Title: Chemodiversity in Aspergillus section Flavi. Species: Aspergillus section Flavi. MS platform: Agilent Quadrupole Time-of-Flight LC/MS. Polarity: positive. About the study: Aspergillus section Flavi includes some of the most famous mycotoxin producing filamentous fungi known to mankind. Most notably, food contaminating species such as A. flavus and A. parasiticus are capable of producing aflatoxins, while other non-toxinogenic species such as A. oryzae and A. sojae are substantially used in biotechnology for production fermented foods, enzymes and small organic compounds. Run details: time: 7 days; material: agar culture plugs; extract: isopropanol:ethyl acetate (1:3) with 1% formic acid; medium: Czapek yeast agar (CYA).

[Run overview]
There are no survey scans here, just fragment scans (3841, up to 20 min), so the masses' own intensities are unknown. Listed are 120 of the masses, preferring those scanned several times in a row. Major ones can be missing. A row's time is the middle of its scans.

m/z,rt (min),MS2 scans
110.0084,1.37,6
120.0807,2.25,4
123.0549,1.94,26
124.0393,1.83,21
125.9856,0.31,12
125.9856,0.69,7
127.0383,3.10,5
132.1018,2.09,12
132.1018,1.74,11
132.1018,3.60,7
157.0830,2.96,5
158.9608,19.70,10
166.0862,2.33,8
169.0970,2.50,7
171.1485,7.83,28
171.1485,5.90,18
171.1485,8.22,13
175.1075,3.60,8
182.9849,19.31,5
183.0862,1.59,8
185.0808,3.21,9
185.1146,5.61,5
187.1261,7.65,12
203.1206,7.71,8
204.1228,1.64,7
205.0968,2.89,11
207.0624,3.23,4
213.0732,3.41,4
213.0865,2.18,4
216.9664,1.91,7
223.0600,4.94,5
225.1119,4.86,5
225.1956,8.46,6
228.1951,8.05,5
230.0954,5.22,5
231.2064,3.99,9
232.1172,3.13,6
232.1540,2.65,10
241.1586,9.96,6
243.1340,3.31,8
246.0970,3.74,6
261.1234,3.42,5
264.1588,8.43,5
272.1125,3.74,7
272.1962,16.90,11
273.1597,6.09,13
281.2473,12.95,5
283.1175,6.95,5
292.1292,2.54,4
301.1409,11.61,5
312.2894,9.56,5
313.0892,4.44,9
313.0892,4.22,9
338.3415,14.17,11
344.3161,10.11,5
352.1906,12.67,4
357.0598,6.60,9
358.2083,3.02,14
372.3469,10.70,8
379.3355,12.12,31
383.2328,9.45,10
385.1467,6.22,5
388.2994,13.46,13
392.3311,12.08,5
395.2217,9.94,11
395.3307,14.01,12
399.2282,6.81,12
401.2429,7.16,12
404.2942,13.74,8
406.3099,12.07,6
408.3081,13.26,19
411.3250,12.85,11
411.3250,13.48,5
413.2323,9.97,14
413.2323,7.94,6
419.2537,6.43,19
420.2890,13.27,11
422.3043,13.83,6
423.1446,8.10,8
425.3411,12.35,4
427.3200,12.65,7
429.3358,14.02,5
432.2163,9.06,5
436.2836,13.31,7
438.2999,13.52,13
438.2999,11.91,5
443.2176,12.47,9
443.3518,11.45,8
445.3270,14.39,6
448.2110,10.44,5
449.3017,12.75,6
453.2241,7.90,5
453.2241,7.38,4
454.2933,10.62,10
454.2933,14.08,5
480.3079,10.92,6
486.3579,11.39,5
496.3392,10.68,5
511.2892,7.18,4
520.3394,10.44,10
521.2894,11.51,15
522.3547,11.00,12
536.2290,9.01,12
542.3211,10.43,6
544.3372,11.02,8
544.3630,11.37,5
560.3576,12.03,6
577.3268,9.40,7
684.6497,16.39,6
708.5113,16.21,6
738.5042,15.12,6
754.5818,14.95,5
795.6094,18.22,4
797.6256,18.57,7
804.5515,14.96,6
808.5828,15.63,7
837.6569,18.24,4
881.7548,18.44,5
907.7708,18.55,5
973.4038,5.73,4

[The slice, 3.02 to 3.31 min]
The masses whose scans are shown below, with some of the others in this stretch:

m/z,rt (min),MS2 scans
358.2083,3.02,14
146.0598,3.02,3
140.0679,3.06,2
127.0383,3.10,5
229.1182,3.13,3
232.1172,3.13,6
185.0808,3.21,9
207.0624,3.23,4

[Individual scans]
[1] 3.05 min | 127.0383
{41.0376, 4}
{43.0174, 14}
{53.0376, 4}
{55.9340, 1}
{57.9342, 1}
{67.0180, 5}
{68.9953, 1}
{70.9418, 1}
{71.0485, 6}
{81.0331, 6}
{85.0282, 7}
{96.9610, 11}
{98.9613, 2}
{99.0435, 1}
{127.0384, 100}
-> Ion formula C6H7O3+; adduct and structure open. A better scan would help confirm this.
Assigned peaks: 41.0376: C3H5+ (C3H2O3 lost) | 43.0174: C2H3O+ (C4H4O2 lost) | 53.0376: C4H5+ (C2H2O3 lost) | 67.0180: C4H3O+ (C2H4O2 lost) | 71.0485: C4H7O+ (C2O2 lost) | 81.0331: C5H5O+ (CH2O2 lost) | 85.0282: C4H5O2+ (C2H2O lost) | 99.0435: C5H7O2+ (CO lost) | 127.0384: C6H7O3+ (precursor)

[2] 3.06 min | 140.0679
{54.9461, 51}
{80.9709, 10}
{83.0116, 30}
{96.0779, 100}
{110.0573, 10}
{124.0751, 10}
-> Best ion formula, uncertain: C5H11NNaO2+. A better scan would help confirm this.
Ranked candidates for C5H11NO2 [M+Na]+: VALINE, CC(C)C(N)C(=O)O, p=0.10 | other, p=0.90
Assigned peaks: 96.0779: C4H11NNa+ (CO2 lost) | 110.0573: C4H9NNaO+ (CH2O lost)

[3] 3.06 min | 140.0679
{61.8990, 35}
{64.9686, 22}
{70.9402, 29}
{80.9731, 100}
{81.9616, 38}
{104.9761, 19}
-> Best ion formula, uncertain: C5H11NNaO2+. A better scan would help confirm this. Much of the strong signal is not assigned to this ion.

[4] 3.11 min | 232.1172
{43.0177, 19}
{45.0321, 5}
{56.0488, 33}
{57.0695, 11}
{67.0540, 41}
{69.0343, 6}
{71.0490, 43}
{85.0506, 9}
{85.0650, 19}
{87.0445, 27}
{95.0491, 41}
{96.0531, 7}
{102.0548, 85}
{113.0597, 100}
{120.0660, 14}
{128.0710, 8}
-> C10H18NO5+; most likely C10H17NO5 as [M+H]+. No structure assigned.
Ranked candidates for C10H17NO5 [M+H]+: CC(=CC(=O)N(O)CCCC(=O)O)CCO (in silico), p=0.18 | other, p=0.82
Assigned peaks: 43.0177: C2H3O+ (C8H15NO4 lost) | 56.0488: C3H6N+ (C7H12O5 lost) | 57.0695: C4H9+ (C6H9NO5 lost) | 67.0540: C5H7+ (C5H11NO5 lost) | 69.0343: C4H5O+ (C6H13NO4 lost) | 71.0490: C4H7O+ (C6H11NO4 lost) | 85.0650: C5H9O+ (C5H9NO4 lost) | 87.0445: C4H7O2+ (C6H11NO3 lost) | 95.0491: C6H7O+ (C4H11NO4 lost) | 102.0548: C4H8NO2+ (C6H10O3 lost) | 113.0597: C6H9O2+ (C4H9NO3 lost) | 120.0660: C4H10NO3+ (C6H8O2 lost) | 128.0710: C6H10NO2+ (C4H8O3 lost)

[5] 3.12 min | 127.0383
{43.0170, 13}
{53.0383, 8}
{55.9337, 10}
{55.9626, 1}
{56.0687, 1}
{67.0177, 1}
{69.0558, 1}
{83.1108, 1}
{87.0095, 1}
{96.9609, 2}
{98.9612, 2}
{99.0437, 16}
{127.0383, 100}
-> Best ion formula, uncertain: C6H7O3+. A better scan would help confirm this.
Assigned peaks: 43.0170: C2H3O+ (C4H4O2 lost) | 53.0383: C4H5+ (C2H2O3 lost) | 67.0177: C4H3O+ (C2H4O2 lost) | 99.0437: C5H7O2+ (CO lost) | 127.0383: C6H7O3+ (precursor)

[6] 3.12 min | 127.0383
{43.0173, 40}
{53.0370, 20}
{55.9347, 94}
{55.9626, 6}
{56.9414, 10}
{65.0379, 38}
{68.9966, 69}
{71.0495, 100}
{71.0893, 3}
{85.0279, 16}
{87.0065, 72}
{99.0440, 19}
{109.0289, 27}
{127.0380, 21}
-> Best ion formula, uncertain: C6H7O3+. A better scan would help confirm this.
Assigned peaks: 43.0173: C2H3O+ (C4H4O2 lost) | 65.0379: C5H5+ (CH2O3 lost) | 68.9966: C3HO2+ (C3H6O lost) | 71.0495: C4H7O+ (C2O2 lost) | 85.0279: C4H5O2+ (C2H2O lost) | 99.0440: C5H7O2+ (CO lost) | 109.0289: C6H5O2+ (H2O lost) | 127.0380: C6H7O3+ (precursor)

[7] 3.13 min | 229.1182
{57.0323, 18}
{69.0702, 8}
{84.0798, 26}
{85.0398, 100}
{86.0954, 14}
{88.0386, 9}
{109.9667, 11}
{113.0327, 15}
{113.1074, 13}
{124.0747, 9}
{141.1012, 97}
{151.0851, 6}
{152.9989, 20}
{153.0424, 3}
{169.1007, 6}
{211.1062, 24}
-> C10H17N2O4+; most likely C10H16N2O4 as [M+H]+. No structure assigned. A better scan would help confirm this.
Ranked candidates for C10H16N2O4 [M+H]+: CC(C)CC1NC(=O)C(CC(=O)O)NC1=O, p=0.19 | 2-(5-butan-2-yl-3,6-dioxopiperazin-2-yl)acetic acid, CCC(C)C1NC(=O)C(CC(=O)O)NC1=O (in silico), p=0.03 | other, p=0.78
Assigned peaks: 69.0702: C5H9+ (C5H8N2O4 lost) | 84.0798: C5H10N+ (C5H7NO4 lost) | 85.0398: C3H5N2O+ (C7H12O3 lost) | 86.0954: C5H12N+ (C5H5NO4 lost) | 88.0386: C3H6NO2+ (C7H11NO2 lost) | 113.1074: C6H13N2+ (C4H4O4 lost) | 124.0747: C7H10NO+ (C3H7NO3 lost) | 141.1012: C7H13N2O+ (C3H4O3 lost)

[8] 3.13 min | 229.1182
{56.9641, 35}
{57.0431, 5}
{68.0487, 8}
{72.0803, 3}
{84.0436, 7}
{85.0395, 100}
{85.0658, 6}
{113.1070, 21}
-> Best ion formula, uncertain: C10H17N2O4+.
Assigned peaks: 68.0487: C4H6N+ (C6H11NO4 lost) | 84.0436: C4H6NO+ (C6H11NO3 lost) | 85.0395: C3H5N2O+ (C7H12O3 lost) | 113.1070: C6H13N2+ (C4H4O4 lost)

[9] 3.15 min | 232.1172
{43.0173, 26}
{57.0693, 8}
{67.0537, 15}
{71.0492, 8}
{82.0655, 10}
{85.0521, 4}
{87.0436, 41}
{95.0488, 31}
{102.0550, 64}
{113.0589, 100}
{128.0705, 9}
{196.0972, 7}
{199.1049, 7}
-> C10H18NO5+; most likely C10H17NO5 as [M+H]+. No structure assigned.
Ranked candidates for C10H17NO5 [M+H]+: CC(=CC(=O)N(O)CCCC(=O)O)CCO (in silico), p=0.18 | other, p=0.82
Assigned peaks: 43.0173: C2H3O+ (C8H15NO4 lost) | 57.0693: C4H9+ (C6H9NO5 lost) | 67.0537: C5H7+ (C5H11NO5 lost) | 71.0492: C4H7O+ (C6H11NO4 lost) | 82.0655: C5H8N+ (C5H10O5 lost) | 87.0436: C4H7O2+ (C6H11NO3 lost) | 95.0488: C6H7O+ (C4H11NO4 lost) | 102.0550: C4H8NO2+ (C6H10O3 lost) | 113.0589: C6H9O2+ (C4H9NO3 lost) | 128.0705: C6H10NO2+ (C4H8O3 lost) | 196.0972: C10H14NO3+ (2 H2O lost)

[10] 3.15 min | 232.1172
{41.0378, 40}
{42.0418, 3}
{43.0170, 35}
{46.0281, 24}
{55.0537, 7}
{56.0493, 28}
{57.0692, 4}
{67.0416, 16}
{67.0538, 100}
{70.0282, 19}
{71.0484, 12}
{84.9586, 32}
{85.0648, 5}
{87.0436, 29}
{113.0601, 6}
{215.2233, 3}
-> C10H18NO5+; most likely C10H17NO5 as [M+H]+. No structure assigned.
Ranked candidates for C10H17NO5 [M+H]+: CC(=CC(=O)N(O)CCCC(=O)O)CCO (in silico), p=0.15 | other, p=0.85
Assigned peaks: 41.0378: C3H5+ (C7H13NO5 lost) | 43.0170: C2H3O+ (C8H15NO4 lost) | 46.0281: CH4NO+ (C9H14O4 lost) | 55.0537: C4H7+ (C6H11NO5 lost) | 56.0493: C3H6N+ (C7H12O5 lost) | 67.0538: C5H7+ (C5H11NO5 lost) | 70.0282: C3H4NO+ (C7H14O4 lost) | 71.0484: C4H7O+ (C6H11NO4 lost) | 85.0648: C5H9O+ (C5H9NO4 lost) | 87.0436: C4H7O2+ (C6H11NO3 lost) | 113.0601: C6H9O2+ (C4H9NO3 lost)

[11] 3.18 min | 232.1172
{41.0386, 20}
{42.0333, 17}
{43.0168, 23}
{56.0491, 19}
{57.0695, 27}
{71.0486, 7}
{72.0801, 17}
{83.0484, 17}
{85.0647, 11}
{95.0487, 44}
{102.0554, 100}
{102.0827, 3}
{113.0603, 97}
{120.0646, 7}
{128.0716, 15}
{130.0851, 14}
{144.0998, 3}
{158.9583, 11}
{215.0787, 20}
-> C10H18NO5+; most likely C10H17NO5 as [M+H]+. No structure assigned.
Ranked candidates for C10H17NO5 [M+H]+: CC(=CC(=O)N(O)CCCC(=O)O)CCO (in silico), p=0.18 | other, p=0.82
Assigned peaks: 41.0386: C3H5+ (C7H13NO5 lost) | 42.0333: C2H4N+ (C8H14O5 lost) | 43.0168: C2H3O+ (C8H15NO4 lost) | 56.0491: C3H6N+ (C7H12O5 lost) | 57.0695: C4H9+ (C6H9NO5 lost) | 71.0486: C4H7O+ (C6H11NO4 lost) | 72.0801: C4H10N+ (C6H8O5 lost) | 83.0484: C5H7O+ (C5H11NO4 lost) | 85.0647: C5H9O+ (C5H9NO4 lost) | 95.0487: C6H7O+ (C4H11NO4 lost) | 102.0554: C4H8NO2+ (C6H10O3 lost) | 113.0603: C6H9O2+ (C4H9NO3 lost) | 120.0646: C4H10NO3+ (C6H8O2 lost) | 130.0851: C6H12NO2+ (C4H6O3 lost)

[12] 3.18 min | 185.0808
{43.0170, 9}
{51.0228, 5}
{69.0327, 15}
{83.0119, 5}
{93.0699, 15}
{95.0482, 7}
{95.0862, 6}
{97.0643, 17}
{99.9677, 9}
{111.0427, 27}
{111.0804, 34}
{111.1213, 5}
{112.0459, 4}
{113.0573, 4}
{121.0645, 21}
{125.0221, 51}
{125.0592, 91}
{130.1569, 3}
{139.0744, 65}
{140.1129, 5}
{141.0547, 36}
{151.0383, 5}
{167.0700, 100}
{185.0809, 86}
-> C9H13O4+; most likely C9H12O4 as [M+H]+. No structure assigned. Likely class: Pyrans.
Ranked candidates for C9H12O4 [M+H]+: 4-hydroxy-6-[(2S)-2-hydroxypropyl]-3-methylpyran-2-one, Cc1c(O)cc(CC(C)O)oc1=O, p=0.41 | 3-hydroxy-5-methyl-6-(2-hydroxypropyl)-2H-pyran-2-one, Cc1cc(O)c(=O)oc1CC(C)O, p=0.04 | other, p=0.55
Assigned peaks: 43.0170: C2H3O+ (C7H10O3 lost) | 51.0228: C4H3+ (C5H10O4 lost) | 69.0327: C4H5O+ (C5H8O3 lost) | 83.0119: C4H3O2+ (C5H10O2 lost) | 93.0699: C7H9+ (C2H4O4 lost) | 95.0482: C6H7O+ (C3H6O3 lost) | 95.0862: C7H11+ (C2H2O4 lost) | 97.0643: C6H9O+ (C3H4O3 lost) | 111.0804: C7H11O+ (C2H2O3 lost) | 121.0645: C8H9O+ (CH2O2 + H2O lost) | 125.0592: C7H9O2+ (C2H4O2 lost) | 139.0744: C8H11O2+ (CH2O2 lost) | 141.0547: C7H9O3+ (C2H4O lost) | 151.0383: C8H7O3+ | 167.0700: C9H11O3+ (H2O lost) | 185.0809: C9H13O4+ (precursor)

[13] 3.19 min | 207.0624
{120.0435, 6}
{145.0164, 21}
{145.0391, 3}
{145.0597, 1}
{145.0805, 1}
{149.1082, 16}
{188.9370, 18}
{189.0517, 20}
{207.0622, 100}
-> Elutes with scan 12, and together they fit one molecule, C9H12O4, as [M+H]+ there and [M+Na]+ here. That would make the ion C9H12NaO4+.

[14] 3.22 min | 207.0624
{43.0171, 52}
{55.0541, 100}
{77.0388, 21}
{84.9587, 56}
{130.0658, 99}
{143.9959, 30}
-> Comes out with scan 12, and together they fit one molecule, C9H12O4, as [M+H]+ there and [M+Na]+ here. That would make the ion C9H12NaO4+.

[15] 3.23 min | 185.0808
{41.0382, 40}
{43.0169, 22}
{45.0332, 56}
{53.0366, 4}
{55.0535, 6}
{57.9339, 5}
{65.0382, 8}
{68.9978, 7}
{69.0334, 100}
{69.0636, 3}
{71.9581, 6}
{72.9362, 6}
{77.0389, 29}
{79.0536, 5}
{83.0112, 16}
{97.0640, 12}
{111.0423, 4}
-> C9H13O4+; most likely C9H12O4 as [M+H]+. No structure assigned.
Ranked candidates for C9H12O4 [M+H]+: 4-hydroxy-6-[(2S)-2-hydroxypropyl]-3-methylpyran-2-one, Cc1c(O)cc(CC(C)O)oc1=O, p=0.18 | Pestalotiopyrone B, COc1cc(C(C)O)oc(=O)c1C, p=0.03 | other, p=0.79
Assigned peaks: 41.0382: C3H5+ (C6H8O4 lost) | 43.0169: C2H3O+ (C7H10O3 lost) | 45.0332: C2H5O+ (C7H8O3 lost) | 55.0535: C4H7+ (C5H6O4 lost) | 65.0382: C5H5+ (C4H8O4 lost) | 68.9978: C3HO2+ (C6H12O2 lost) | 69.0334: C4H5O+ (C5H8O3 lost) | 77.0389: C6H5+ (C3H8O4 lost) | 79.0536: C6H7+ (C3H6O4 lost) | 97.0640: C6H9O+ (C3H4O3 lost)

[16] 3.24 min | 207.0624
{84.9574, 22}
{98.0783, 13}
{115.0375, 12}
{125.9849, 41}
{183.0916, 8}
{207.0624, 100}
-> Elutes with scan 12, and together they fit one molecule, C9H12O4, as [M+H]+ there and [M+Na]+ here. The ion is then C9H12NaO4+.

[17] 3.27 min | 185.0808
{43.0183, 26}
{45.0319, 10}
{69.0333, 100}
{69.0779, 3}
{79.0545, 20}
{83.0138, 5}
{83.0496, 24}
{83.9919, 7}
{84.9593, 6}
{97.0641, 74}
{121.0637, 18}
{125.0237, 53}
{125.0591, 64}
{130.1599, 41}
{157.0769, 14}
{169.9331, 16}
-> C9H13O4+; most likely C9H12O4 as [M+H]+. No structure assigned.
Ranked candidates for C9H12O4 [M+H]+: 4-hydroxy-6-[(2S)-2-hydroxypropyl]-3-methylpyran-2-one, Cc1c(O)cc(CC(C)O)oc1=O, p=0.40 | other, p=0.60
Assigned peaks: 43.0183: C2H3O+ (C7H10O3 lost) | 69.0333: C4H5O+ (C5H8O3 lost) | 79.0545: C6H7+ (C3H6O4 lost) | 83.0496: C5H7O+ (C4H6O3 lost) | 97.0641: C6H9O+ (C3H4O3 lost) | 121.0637: C8H9O+ (CH2O2 + H2O lost) | 125.0237: C6H5O3+ (C3H8O lost) | 125.0591: C7H9O2+ (C2H4O2 lost)

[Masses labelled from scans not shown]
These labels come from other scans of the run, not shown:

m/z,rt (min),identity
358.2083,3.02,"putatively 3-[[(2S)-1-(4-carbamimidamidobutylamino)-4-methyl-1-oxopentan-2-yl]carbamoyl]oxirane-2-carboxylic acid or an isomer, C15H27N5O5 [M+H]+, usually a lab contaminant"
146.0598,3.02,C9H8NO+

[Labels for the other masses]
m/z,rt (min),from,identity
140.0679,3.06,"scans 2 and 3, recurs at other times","tentatively C5H11NNaO2+ (perhaps background, or a peak's tail)"
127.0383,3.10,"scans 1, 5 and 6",probably C6H7O3+
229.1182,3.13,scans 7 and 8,probably C10H16N2O4 [M+H]+
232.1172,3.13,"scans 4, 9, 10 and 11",probably C10H17NO5 [M+H]+
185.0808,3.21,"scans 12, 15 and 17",probably C9H12O4 [M+H]+
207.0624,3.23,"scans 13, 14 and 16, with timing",probably [M+Na]+ of the molecule that gives 185.0808 (C9H12O4)

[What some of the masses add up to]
- At 3.21 min, 2 masses probably come from one molecule, C9H12O4: 185.0808 [M+H]+ and 207.0624 [M+Na]+.